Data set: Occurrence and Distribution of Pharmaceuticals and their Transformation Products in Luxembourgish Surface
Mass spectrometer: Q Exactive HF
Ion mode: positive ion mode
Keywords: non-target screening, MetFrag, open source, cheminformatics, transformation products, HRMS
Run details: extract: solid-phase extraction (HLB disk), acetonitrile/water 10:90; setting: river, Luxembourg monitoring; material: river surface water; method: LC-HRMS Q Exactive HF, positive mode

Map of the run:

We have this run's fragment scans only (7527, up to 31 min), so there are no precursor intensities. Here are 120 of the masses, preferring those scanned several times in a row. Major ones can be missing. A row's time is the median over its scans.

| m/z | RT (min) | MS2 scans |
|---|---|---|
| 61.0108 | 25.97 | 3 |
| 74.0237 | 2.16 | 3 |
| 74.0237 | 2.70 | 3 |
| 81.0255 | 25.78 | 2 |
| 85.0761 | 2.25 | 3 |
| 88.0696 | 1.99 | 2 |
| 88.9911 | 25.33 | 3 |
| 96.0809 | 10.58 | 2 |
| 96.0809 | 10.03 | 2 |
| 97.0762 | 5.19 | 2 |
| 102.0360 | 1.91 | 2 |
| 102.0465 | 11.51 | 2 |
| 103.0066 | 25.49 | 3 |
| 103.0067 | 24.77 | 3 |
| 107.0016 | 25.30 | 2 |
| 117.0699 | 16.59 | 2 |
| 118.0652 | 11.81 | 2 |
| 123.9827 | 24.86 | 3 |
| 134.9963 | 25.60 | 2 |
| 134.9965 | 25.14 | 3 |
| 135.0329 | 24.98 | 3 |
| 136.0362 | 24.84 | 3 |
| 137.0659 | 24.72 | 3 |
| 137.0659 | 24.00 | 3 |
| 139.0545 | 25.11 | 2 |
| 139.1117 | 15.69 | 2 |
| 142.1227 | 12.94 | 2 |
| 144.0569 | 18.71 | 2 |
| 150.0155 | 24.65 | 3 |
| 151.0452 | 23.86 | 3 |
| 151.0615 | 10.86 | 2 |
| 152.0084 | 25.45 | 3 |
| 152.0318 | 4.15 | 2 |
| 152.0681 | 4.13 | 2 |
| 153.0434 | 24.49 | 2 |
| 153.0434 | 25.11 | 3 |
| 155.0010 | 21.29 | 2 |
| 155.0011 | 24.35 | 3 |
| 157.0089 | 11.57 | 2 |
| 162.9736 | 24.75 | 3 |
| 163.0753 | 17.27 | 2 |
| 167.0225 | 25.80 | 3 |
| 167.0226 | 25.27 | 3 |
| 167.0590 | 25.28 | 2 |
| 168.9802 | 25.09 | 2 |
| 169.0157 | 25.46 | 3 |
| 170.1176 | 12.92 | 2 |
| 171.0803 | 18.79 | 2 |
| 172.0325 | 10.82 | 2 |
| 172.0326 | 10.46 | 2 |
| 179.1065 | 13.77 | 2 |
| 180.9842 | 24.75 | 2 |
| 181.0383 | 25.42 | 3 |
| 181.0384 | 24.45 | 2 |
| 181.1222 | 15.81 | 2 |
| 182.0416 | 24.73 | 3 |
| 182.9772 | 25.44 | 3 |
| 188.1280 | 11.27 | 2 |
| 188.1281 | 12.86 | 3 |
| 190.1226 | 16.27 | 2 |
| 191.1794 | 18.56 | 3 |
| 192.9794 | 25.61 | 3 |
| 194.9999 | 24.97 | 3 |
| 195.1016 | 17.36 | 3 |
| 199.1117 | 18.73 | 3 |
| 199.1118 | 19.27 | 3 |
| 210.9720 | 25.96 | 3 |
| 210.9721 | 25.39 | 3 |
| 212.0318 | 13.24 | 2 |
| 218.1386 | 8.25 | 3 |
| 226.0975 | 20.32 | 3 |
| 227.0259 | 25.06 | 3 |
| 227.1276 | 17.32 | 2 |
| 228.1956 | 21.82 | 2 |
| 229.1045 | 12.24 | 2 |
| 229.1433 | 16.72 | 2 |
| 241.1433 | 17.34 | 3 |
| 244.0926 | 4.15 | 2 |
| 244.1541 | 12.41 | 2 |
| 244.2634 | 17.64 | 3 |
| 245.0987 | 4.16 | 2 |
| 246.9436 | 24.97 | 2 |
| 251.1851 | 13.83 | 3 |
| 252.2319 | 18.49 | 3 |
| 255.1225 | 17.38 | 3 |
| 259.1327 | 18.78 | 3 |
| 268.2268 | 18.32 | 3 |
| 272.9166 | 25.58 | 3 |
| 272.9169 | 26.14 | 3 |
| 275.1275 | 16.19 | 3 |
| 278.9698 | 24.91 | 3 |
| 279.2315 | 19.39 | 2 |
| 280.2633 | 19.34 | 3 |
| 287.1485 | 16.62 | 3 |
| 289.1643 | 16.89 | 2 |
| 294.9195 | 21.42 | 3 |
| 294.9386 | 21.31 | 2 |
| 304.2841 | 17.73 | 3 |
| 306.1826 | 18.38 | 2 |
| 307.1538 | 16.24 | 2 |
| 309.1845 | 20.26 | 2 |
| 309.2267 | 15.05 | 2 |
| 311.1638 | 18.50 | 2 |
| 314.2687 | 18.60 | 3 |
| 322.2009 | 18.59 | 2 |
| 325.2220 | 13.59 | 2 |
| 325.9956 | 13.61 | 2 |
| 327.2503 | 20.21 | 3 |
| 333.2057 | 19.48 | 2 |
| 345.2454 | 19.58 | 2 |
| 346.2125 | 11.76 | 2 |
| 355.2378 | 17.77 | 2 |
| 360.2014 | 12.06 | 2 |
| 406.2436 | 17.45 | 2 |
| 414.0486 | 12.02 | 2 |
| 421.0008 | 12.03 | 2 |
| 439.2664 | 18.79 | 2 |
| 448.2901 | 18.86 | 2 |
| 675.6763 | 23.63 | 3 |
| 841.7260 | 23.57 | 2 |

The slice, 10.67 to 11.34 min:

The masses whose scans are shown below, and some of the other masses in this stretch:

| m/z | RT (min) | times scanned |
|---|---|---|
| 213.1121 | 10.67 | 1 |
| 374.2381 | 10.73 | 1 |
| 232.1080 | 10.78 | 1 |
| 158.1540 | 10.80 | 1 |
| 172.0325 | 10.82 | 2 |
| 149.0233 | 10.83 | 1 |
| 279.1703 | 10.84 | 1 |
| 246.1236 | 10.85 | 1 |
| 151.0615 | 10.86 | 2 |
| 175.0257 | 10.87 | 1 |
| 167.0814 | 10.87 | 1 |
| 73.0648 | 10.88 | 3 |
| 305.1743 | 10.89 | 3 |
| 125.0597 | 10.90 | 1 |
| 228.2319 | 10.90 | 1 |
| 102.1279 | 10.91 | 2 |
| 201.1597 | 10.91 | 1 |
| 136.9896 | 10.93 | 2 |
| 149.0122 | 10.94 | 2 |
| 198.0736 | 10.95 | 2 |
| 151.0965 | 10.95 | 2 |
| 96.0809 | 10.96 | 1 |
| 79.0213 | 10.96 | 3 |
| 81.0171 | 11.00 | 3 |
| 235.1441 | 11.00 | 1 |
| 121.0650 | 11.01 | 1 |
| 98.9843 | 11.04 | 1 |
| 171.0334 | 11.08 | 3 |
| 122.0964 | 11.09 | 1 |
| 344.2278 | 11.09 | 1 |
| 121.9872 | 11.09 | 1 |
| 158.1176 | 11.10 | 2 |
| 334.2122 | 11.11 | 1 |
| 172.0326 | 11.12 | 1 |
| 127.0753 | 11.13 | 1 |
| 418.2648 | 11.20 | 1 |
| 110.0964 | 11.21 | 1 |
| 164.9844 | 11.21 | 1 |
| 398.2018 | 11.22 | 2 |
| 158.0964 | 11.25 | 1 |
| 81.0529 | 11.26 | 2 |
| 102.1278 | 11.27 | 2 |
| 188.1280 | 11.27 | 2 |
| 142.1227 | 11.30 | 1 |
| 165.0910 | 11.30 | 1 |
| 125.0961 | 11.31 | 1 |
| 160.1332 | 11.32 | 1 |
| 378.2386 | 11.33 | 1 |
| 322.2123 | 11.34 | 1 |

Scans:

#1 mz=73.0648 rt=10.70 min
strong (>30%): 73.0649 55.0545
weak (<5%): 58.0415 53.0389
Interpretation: C4H9O+; most likely C4H8O as [M+H]+. No structure assigned. Estimated probability 0.95.
Ranked candidates for C4H8O [M+H]+:
- Butanone, CCC(C)=O 0.47
- 2-methylpropanal, CC(C)C=O 0.11
- not listed 0.42
Assigned peaks:
- 73.0649 C4H9O+ (precursor)
- 55.0545 C4H7+ (loss of H2O)

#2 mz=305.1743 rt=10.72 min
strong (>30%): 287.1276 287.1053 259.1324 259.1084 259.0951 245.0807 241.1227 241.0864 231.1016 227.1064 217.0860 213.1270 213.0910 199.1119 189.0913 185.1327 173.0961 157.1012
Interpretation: Tentative composition C18H25O4+. Estimated probability 0.65.
Assigned peaks:
- 259.1324 C16H19O3+ (loss of C2H6O)
- 241.1227 C16H17O2+
- 231.1016 C14H15O3+ (loss of C4H10O)
- 227.1064 C15H15O2+
- 217.0860 C13H13O3+ (loss of C5H12O)
- 213.1270 C15H17O+ (loss of C3H8O3)
- 199.1119 C14H15O+ (loss of C4H10O3)
- 189.0913 C12H13O2+ (loss of C6H12O2)
- 185.1327 C14H17+ (loss of C4H8O4)
- 173.0961 C12H13O+ (loss of C6H12O3)
- 157.1012 C12H13+ (loss of C6H12O4)

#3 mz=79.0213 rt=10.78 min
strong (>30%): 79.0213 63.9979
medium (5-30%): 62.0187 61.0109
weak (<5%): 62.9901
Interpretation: Best structure, with high confidence: Dimethyl sulfoxide, C[S+](C)[O-] (C2H6OS, [M+H]+). Estimated probability 0.90.
Ranked candidates for C2H6OS [M+H]+:
- Dimethyl sulfoxide, C[S+](C)[O-] 0.90
- not listed 0.10
Assigned peaks:
- 79.0213 C2H7OS+ (precursor)
- 61.0109 C2H5S+ (loss of H2O)

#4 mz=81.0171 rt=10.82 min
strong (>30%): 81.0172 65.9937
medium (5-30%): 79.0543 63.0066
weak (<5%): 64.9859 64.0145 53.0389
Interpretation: Precursor loses H2O to 63.0066.

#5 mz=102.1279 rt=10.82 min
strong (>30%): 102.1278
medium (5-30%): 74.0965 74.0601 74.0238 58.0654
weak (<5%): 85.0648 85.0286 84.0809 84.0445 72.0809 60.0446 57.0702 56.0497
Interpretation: C6H16N+; most likely C6H15N as [M+H]+. No structure assigned. Estimated probability 0.99.
Ranked candidates for C6H15N [M+H]+:
- Triethylamine, CCN(CC)CC 0.57
- hexylamine, CCCCCCN 0.04
- not listed 0.39
Assigned peaks:
- 102.1278 C6H16N+ (precursor)
- 74.0965 C4H12N+ (loss of C2H4)
- 72.0809 C4H10N+ (loss of C2H6)
- 58.0654 C3H8N+ (loss of C3H8)
- 57.0702 C4H9+ (loss of C2H7N)

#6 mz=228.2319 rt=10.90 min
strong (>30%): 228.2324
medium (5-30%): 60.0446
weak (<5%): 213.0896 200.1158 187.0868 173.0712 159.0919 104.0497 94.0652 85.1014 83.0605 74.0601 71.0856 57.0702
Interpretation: C14H30NO+; most likely C14H29NO as [M+H]+. No structure assigned. Estimated probability 0.96.
Ranked candidates for C14H29NO [M+H]+:
- N-dodecylacetamide, CCCCCCCCCCCCNC(C)=O 0.48
- CC(=O)NCCCCCCCCCC(C)C (in silico) 0.03
- not listed 0.49
Assigned peaks:
- 228.2324 C14H30NO+ (precursor)
- 85.1014 C6H13+ (loss of C8H17NO)
- 71.0856 C5H11+ (loss of C9H19NO)
- 60.0446 C2H6NO+ (loss of C12H24)
- 57.0702 C4H9+ (loss of C10H21NO)

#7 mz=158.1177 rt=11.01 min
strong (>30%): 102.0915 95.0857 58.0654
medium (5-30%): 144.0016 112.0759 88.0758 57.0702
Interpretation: Composition C8H16NO2+; not identified further. Estimated probability 1.00.
Ranked candidates for C8H15NO2 [M+H]+:
- tranexamic acid, NCC1CCC(C(=O)O)CC1 0.15
- not listed 0.85
Assigned peaks:
- 112.0759 C6H10NO+ (loss of C2H6O)
- 102.0915 C5H12NO+ (loss of C3H4O)
- 95.0857 C7H11+ (loss of CH5NO2)
- 88.0758 C4H10NO+ (loss of C4H6O)
- 58.0654 C3H8N+ (loss of C5H8O2)
- 57.0702 C4H9+ (loss of C4H7NO2)

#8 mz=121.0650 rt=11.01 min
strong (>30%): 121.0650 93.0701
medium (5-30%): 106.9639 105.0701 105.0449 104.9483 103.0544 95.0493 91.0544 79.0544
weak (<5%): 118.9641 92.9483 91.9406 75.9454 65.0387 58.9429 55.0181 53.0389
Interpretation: Composition C8H9O+; not identified further. Estimated probability 1.00.
Assigned peaks:
- 121.0650 C8H9O+ (precursor)
- 103.0544 C8H7+ (loss of H2O)
- 95.0493 C6H7O+ (loss of C2H2)
- 93.0701 C7H9+ (loss of CO)
- 91.0544 C7H7+ (loss of CH2O)
- 79.0544 C6H7+ (loss of C2H2O)
- 65.0387 C5H5+ (loss of C3H4O)
- 55.0181 C3H3O+ (loss of C5H6)
- 53.0389 C4H5+ (loss of C4H4O)

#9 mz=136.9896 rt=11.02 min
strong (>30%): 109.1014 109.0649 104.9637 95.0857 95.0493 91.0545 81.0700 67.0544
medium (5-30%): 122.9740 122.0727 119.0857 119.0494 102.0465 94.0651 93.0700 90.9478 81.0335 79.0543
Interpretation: Precursor loses CH4O to 104.9637, C2H6O to 90.9478.

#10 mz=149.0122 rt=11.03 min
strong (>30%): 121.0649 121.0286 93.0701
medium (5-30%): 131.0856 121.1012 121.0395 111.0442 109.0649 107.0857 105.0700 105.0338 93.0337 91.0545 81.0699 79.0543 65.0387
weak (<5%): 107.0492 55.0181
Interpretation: Not annotated.

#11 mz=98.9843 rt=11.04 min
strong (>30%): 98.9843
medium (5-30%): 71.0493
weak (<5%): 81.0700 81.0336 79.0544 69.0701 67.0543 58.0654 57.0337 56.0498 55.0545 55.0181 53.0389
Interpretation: Unknown.

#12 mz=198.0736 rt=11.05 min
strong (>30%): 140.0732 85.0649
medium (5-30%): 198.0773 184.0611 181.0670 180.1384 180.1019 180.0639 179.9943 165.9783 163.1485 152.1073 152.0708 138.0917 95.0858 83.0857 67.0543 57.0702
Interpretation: Tentative composition C9H12NO4+. Estimated probability 0.88.
Assigned peaks:
- 198.0773 C9H12NO4+ (precursor)
- 184.0611 C8H10NO4+ (loss of CH2)
- 152.0708 C8H10NO2+ (loss of CH2O2)
- 95.0858 C7H11+ (loss of C2HNO4)
- 85.0649 C5H9O+ (loss of C4H3NO3)
- 83.0857 C6H11+ (loss of C3HNO4)
- 67.0543 C5H7+ (loss of C4H5NO4)
- 57.0702 C4H9+ (loss of C5H3NO4)

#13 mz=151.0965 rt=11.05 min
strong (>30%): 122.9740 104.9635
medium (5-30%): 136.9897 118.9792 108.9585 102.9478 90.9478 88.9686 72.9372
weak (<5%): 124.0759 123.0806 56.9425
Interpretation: C6H15O4+; most likely C6H14O4 as [M+H]+. No structure assigned. Much of the strong signal is not assigned to this ion.

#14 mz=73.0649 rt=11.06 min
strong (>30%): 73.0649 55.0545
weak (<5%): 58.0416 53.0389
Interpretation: C4H9O+; most likely C4H8O as [M+H]+. No structure assigned. Estimated probability 0.95.
Ranked candidates for C4H8O [M+H]+:
- Butanone, CCC(C)=O 0.47
- 2-methylpropanal, CC(C)C=O 0.11
- not listed 0.42
Assigned peaks:
- 73.0649 C4H9O+ (precursor)
- 55.0545 C4H7+ (loss of H2O)

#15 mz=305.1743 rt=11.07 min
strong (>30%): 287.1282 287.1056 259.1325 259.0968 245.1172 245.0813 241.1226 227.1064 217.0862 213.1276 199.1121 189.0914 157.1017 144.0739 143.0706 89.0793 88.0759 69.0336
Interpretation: Composition C18H25O4+; not identified further. A better scan would help confirm this. Estimated probability 0.91.
Assigned peaks:
- 259.1325 C16H19O3+ (loss of C2H6O)
- 245.1172 C15H17O3+ (loss of C3H8O)
- 241.1226 C16H17O2+
- 227.1064 C15H15O2+
- 217.0862 C13H13O3+ (loss of C5H12O)
- 213.1276 C15H17O+ (loss of C3H8O3)
- 199.1121 C14H15O+ (loss of C4H10O3)
- 189.0914 C12H13O2+ (loss of C6H12O2)
- 157.1017 C12H13+ (loss of C6H12O4)
- 143.0706 C7H11O3+ (loss of C11H14O)
- 69.0336 C4H5O+

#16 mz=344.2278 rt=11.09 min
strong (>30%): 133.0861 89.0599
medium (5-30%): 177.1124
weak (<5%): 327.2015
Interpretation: [M+NH4]+ of C14H30O8, probably heptaethylene glycol, OCCOCCOCCOCCOCCOCCOCCO. Estimated probability 0.80.
Ranked candidates for C14H30O8 [M+NH4]+:
- heptaethylene glycol, OCCOCCOCCOCCOCCOCCOCCO 0.80
- not listed 0.20
Assigned peaks:
- 177.1124 C8H17O4+ (piece *CCOCCOCCOCCO)
- 133.0861 C6H13O3+ (piece *CCOCCOCCO)
- 89.0599 C4H9O2+ (piece *CCOCCO)

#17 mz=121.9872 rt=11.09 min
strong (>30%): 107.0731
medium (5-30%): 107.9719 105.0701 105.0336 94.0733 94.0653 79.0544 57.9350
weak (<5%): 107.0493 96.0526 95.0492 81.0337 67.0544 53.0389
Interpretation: No confident match or formula.

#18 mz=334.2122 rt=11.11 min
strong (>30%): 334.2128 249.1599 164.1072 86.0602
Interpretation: C18H28N3O3+; most likely C18H27N3O3 as [M+H]+. No structure assigned. Estimated probability 0.82.
Assigned peaks:
- 334.2128 C18H28N3O3+ (precursor)
- 249.1599 C14H21N2O2+ (loss of C4H7NO)
- 164.1072 C10H14NO+ (loss of C8H14N2O2)
- 86.0602 C4H8NO+

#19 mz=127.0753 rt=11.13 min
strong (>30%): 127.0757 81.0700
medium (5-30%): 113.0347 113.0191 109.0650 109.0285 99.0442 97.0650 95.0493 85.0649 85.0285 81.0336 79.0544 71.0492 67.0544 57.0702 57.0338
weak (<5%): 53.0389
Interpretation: Composition C7H11O2+; not identified further. Estimated probability 1.00.
Assigned peaks:
- 127.0757 C7H11O2+ (precursor)
- 109.0650 C7H9O+ (loss of H2O)
- 99.0442 C5H7O2+ (loss of C2H4)
- 97.0650 C6H9O+ (loss of CH2O)
- 95.0493 C6H7O+ (loss of CH4O)
- 85.0649 C5H9O+ (loss of C2H2O)
- 85.0285 C4H5O2+ (loss of C3H6)
- 81.0700 C6H9+ (loss of CH2O2)
- 81.0336 C5H5O+ (loss of C2H6O)
- 79.0544 C6H7+ (loss of CH4O2)
- 71.0492 C4H7O+ (loss of C3H4O)
- 67.0544 C5H7+ (loss of C2H4O2)
- 57.0702 C4H9+ (loss of C3H2O2)
- 57.0338 C3H5O+ (loss of C4H6O)
- 53.0389 C4H5+ (loss of C3H6O2)

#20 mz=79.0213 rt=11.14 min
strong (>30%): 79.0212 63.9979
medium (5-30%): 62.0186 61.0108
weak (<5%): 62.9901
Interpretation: Best structure, with high confidence: Dimethyl sulfoxide, C[S+](C)[O-] (C2H6OS, [M+H]+). Estimated probability 0.90.
Ranked candidates for C2H6OS [M+H]+:
- Dimethyl sulfoxide, C[S+](C)[O-] 0.90
- not listed 0.10
Assigned peaks:
- 79.0212 C2H7OS+ (precursor)
- 61.0108 C2H5S+ (loss of H2O)

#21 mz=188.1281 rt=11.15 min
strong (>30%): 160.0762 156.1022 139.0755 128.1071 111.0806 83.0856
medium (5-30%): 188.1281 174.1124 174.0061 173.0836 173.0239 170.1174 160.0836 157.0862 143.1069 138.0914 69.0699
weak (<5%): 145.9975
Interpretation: C9H18NO3+; most likely C9H17NO3 as [M+H]+. No structure assigned. Estimated probability 0.90.
Ranked candidates for C9H17NO3 [M+H]+:
- methyl 8-amino-8-oxooctanoate, COC(=O)CCCCCCC(N)=O 0.35
- 9-amino-9-oxononanoic acid, NC(=O)CCCCCCCC(=O)O 0.04
- not listed 0.61
Assigned peaks:
- 188.1281 C9H18NO3+ (precursor)
- 174.1124 C8H16NO3+ (loss of CH2)
- 170.1174 C9H16NO2+ (loss of H2O)
- 157.0862 C8H13O3+ (loss of CH5N)
- 156.1022 C8H14NO2+ (loss of CH4O)
- 143.1069 C8H15O2+ (loss of CH3NO)
- 139.0755 C8H11O2+
- 138.0914 C8H12NO+
- 128.1071 C7H14NO+ (loss of C2H4O2)
- 111.0806 C7H11O+ (loss of C2H7NO2)
- 83.0856 C6H11+ (loss of C3H7NO3)
- 69.0699 C5H9+ (loss of C4H9NO3)

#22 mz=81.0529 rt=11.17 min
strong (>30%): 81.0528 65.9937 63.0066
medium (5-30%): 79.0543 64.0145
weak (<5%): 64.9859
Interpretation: Tentative composition C5H6N+. What was isolated is the M+1 isotope of that ion.

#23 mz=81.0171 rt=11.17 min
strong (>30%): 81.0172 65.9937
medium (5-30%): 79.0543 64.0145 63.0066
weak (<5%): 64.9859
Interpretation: Precursor loses H2O to 63.0066.

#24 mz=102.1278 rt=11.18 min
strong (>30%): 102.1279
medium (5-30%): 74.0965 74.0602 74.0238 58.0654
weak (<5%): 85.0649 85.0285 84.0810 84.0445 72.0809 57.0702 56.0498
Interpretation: C6H16N+; most likely C6H15N as [M+H]+. No structure assigned. Estimated probability 0.99. Class: Organonitrogen compounds.
Ranked candidates for C6H15N [M+H]+:
- Triethylamine, CCN(CC)CC 0.57
- hexylamine, CCCCCCN 0.04
- not listed 0.39
Assigned peaks:
- 102.1279 C6H16N+ (precursor)
- 74.0965 C4H12N+ (loss of C2H4)
- 72.0809 C4H10N+ (loss of C2H6)
- 58.0654 C3H8N+ (loss of C3H8)
- 57.0702 C4H9+ (loss of C2H7N)

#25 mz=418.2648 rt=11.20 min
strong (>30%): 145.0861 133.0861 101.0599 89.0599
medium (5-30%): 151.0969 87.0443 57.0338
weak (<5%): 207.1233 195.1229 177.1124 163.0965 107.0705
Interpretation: C17H40NO10+; most likely C17H36O10 as [M+NH4]+. No structure assigned. Estimated probability 0.99.
Ranked candidates for C17H36O10 [M+NH4]+:
- OCCOCCOCCOCCOCCOCC(O)COCCOCCO (in silico) 0.08
- OCCOCCOCCOCCOCC(O)COCCOCCOCCO (in silico) 0.07
- not listed 0.85
Assigned peaks:
- 207.1233 C9H19O5+
- 151.0969 C6H15O4+
- 145.0861 C7H13O3+
- 133.0861 C6H13O3+
- 107.0705 C4H11O3+
- 101.0599 C5H9O2+
- 89.0599 C4H9O2+
- 87.0443 C4H7O2+
- 57.0338 C3H5O+

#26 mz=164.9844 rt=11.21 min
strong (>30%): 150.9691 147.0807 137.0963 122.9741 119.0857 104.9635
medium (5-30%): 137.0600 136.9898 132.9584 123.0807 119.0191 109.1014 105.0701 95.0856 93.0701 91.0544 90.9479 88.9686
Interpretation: Probably not a sample metabolite as such: iron adduct ion, FeC3H9O4+. A better scan would help confirm this. Estimated probability 0.95.

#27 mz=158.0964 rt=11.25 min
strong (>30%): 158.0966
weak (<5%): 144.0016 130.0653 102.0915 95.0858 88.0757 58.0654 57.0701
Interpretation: Tentative composition C11H12N+. A better scan would help confirm this.

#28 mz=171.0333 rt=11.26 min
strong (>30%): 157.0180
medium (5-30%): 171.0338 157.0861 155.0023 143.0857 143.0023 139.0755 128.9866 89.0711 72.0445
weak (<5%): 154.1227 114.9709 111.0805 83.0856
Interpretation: Probably not a sample metabolite as such: calcium adduct ion, CaC7H10NNa+. Estimated probability 0.72.

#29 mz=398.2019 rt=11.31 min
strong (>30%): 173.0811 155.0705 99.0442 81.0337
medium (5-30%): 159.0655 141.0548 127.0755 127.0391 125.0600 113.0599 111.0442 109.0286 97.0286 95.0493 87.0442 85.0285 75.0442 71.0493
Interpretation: C16H32NO10+; most likely C16H28O10 as [M+NH4]+. No structure assigned. Estimated probability 0.82.
Assigned peaks:
- 173.0811 C8H13O4+
- 159.0655 C7H11O4+
- 155.0705 C8H11O3+
- 141.0548 C7H9O3+
- 127.0755 C7H11O2+
- 127.0391 C6H7O3+
- 125.0600 C7H9O2+
- 113.0599 C6H9O2+
- 111.0442 C6H7O2+
- 109.0286 C6H5O2+
- 99.0442 C5H7O2+
- 97.0286 C5H5O2+
- 95.0493 C6H7O+
- 87.0442 C4H7O2+
- 85.0285 C4H5O2+
- 81.0337 C5H5O+
- 75.0442 C3H7O2+
- 71.0493 C4H7O+

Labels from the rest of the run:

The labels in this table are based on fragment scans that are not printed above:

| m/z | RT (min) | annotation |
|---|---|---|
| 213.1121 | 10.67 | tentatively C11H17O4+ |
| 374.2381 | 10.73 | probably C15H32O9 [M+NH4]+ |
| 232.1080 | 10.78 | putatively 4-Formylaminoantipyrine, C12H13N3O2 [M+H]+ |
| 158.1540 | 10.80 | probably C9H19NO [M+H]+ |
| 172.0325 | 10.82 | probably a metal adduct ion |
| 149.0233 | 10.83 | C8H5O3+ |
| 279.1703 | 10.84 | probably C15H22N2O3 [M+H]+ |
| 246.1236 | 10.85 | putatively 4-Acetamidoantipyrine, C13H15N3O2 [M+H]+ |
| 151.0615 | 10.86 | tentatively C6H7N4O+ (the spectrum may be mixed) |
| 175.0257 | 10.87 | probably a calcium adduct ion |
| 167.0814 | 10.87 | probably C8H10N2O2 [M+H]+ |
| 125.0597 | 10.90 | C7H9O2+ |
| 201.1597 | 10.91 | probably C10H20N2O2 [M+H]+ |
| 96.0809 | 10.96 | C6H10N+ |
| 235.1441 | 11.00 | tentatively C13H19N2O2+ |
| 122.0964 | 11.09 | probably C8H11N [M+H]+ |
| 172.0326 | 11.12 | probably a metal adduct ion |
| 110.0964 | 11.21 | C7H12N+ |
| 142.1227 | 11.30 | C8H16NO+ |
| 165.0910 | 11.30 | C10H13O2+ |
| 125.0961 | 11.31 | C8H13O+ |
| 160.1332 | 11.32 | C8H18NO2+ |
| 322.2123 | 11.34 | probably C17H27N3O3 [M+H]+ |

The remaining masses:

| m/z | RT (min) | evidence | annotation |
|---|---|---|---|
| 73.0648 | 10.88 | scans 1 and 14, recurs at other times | probably C4H8O [M+H]+ (perhaps background, or a peak's tail) |
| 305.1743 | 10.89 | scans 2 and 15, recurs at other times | tentatively C18H25O4+ (perhaps background, or a peak's tail) |
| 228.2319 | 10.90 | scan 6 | probably C14H29NO [M+H]+ |
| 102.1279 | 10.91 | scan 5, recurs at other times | probably C6H15N [M+H]+ (perhaps background, or a peak's tail) |
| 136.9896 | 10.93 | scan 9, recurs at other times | unlabelled (perhaps background, or a peak's tail) |
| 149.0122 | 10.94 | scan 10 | unlabelled |
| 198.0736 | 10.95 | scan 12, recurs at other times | tentatively C9H12NO4+ (perhaps background, or a peak's tail) |
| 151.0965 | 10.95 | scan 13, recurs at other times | probably C6H14O4 [M+H]+ (the spectrum may be mixed) (perhaps background, or a peak's tail) |
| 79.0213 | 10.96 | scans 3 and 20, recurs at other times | Dimethyl sulfoxide, C2H6OS [M+H]+, usually a lab contaminant (perhaps background, or a peak's tail) |
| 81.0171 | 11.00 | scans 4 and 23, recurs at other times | unlabelled (perhaps background, or a peak's tail) |
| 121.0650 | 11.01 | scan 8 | C8H9O+ |
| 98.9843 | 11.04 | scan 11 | unlabelled |
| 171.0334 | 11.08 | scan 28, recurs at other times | probably a calcium adduct ion (perhaps background, or a peak's tail) |
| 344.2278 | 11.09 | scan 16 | likely heptaethylene glycol, C14H30O8 [M+NH4]+, usually a lab contaminant |
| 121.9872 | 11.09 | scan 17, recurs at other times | unlabelled (perhaps background, or a peak's tail) |
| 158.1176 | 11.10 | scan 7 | C8H16NO2+ |
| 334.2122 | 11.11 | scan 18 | probably C18H27N3O3 [M+H]+ |
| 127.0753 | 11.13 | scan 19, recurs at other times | C7H11O2+ (perhaps background, or a peak's tail) |
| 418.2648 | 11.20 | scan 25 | probably C17H36O10 [M+NH4]+ |
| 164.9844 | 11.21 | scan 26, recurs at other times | probably an iron adduct ion (perhaps background, or a peak's tail) |
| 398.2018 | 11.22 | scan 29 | probably C16H28O10 [M+NH4]+ |
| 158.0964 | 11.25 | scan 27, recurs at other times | tentatively C11H12N+ (perhaps background, or a peak's tail) |
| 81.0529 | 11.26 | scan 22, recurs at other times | perhaps an isotope peak of C5H6N+ (perhaps background, or a peak's tail) |
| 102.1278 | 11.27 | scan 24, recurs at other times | probably C6H15N [M+H]+ (perhaps background, or a peak's tail) |
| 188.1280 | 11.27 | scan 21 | probably C9H17NO3 [M+H]+ |
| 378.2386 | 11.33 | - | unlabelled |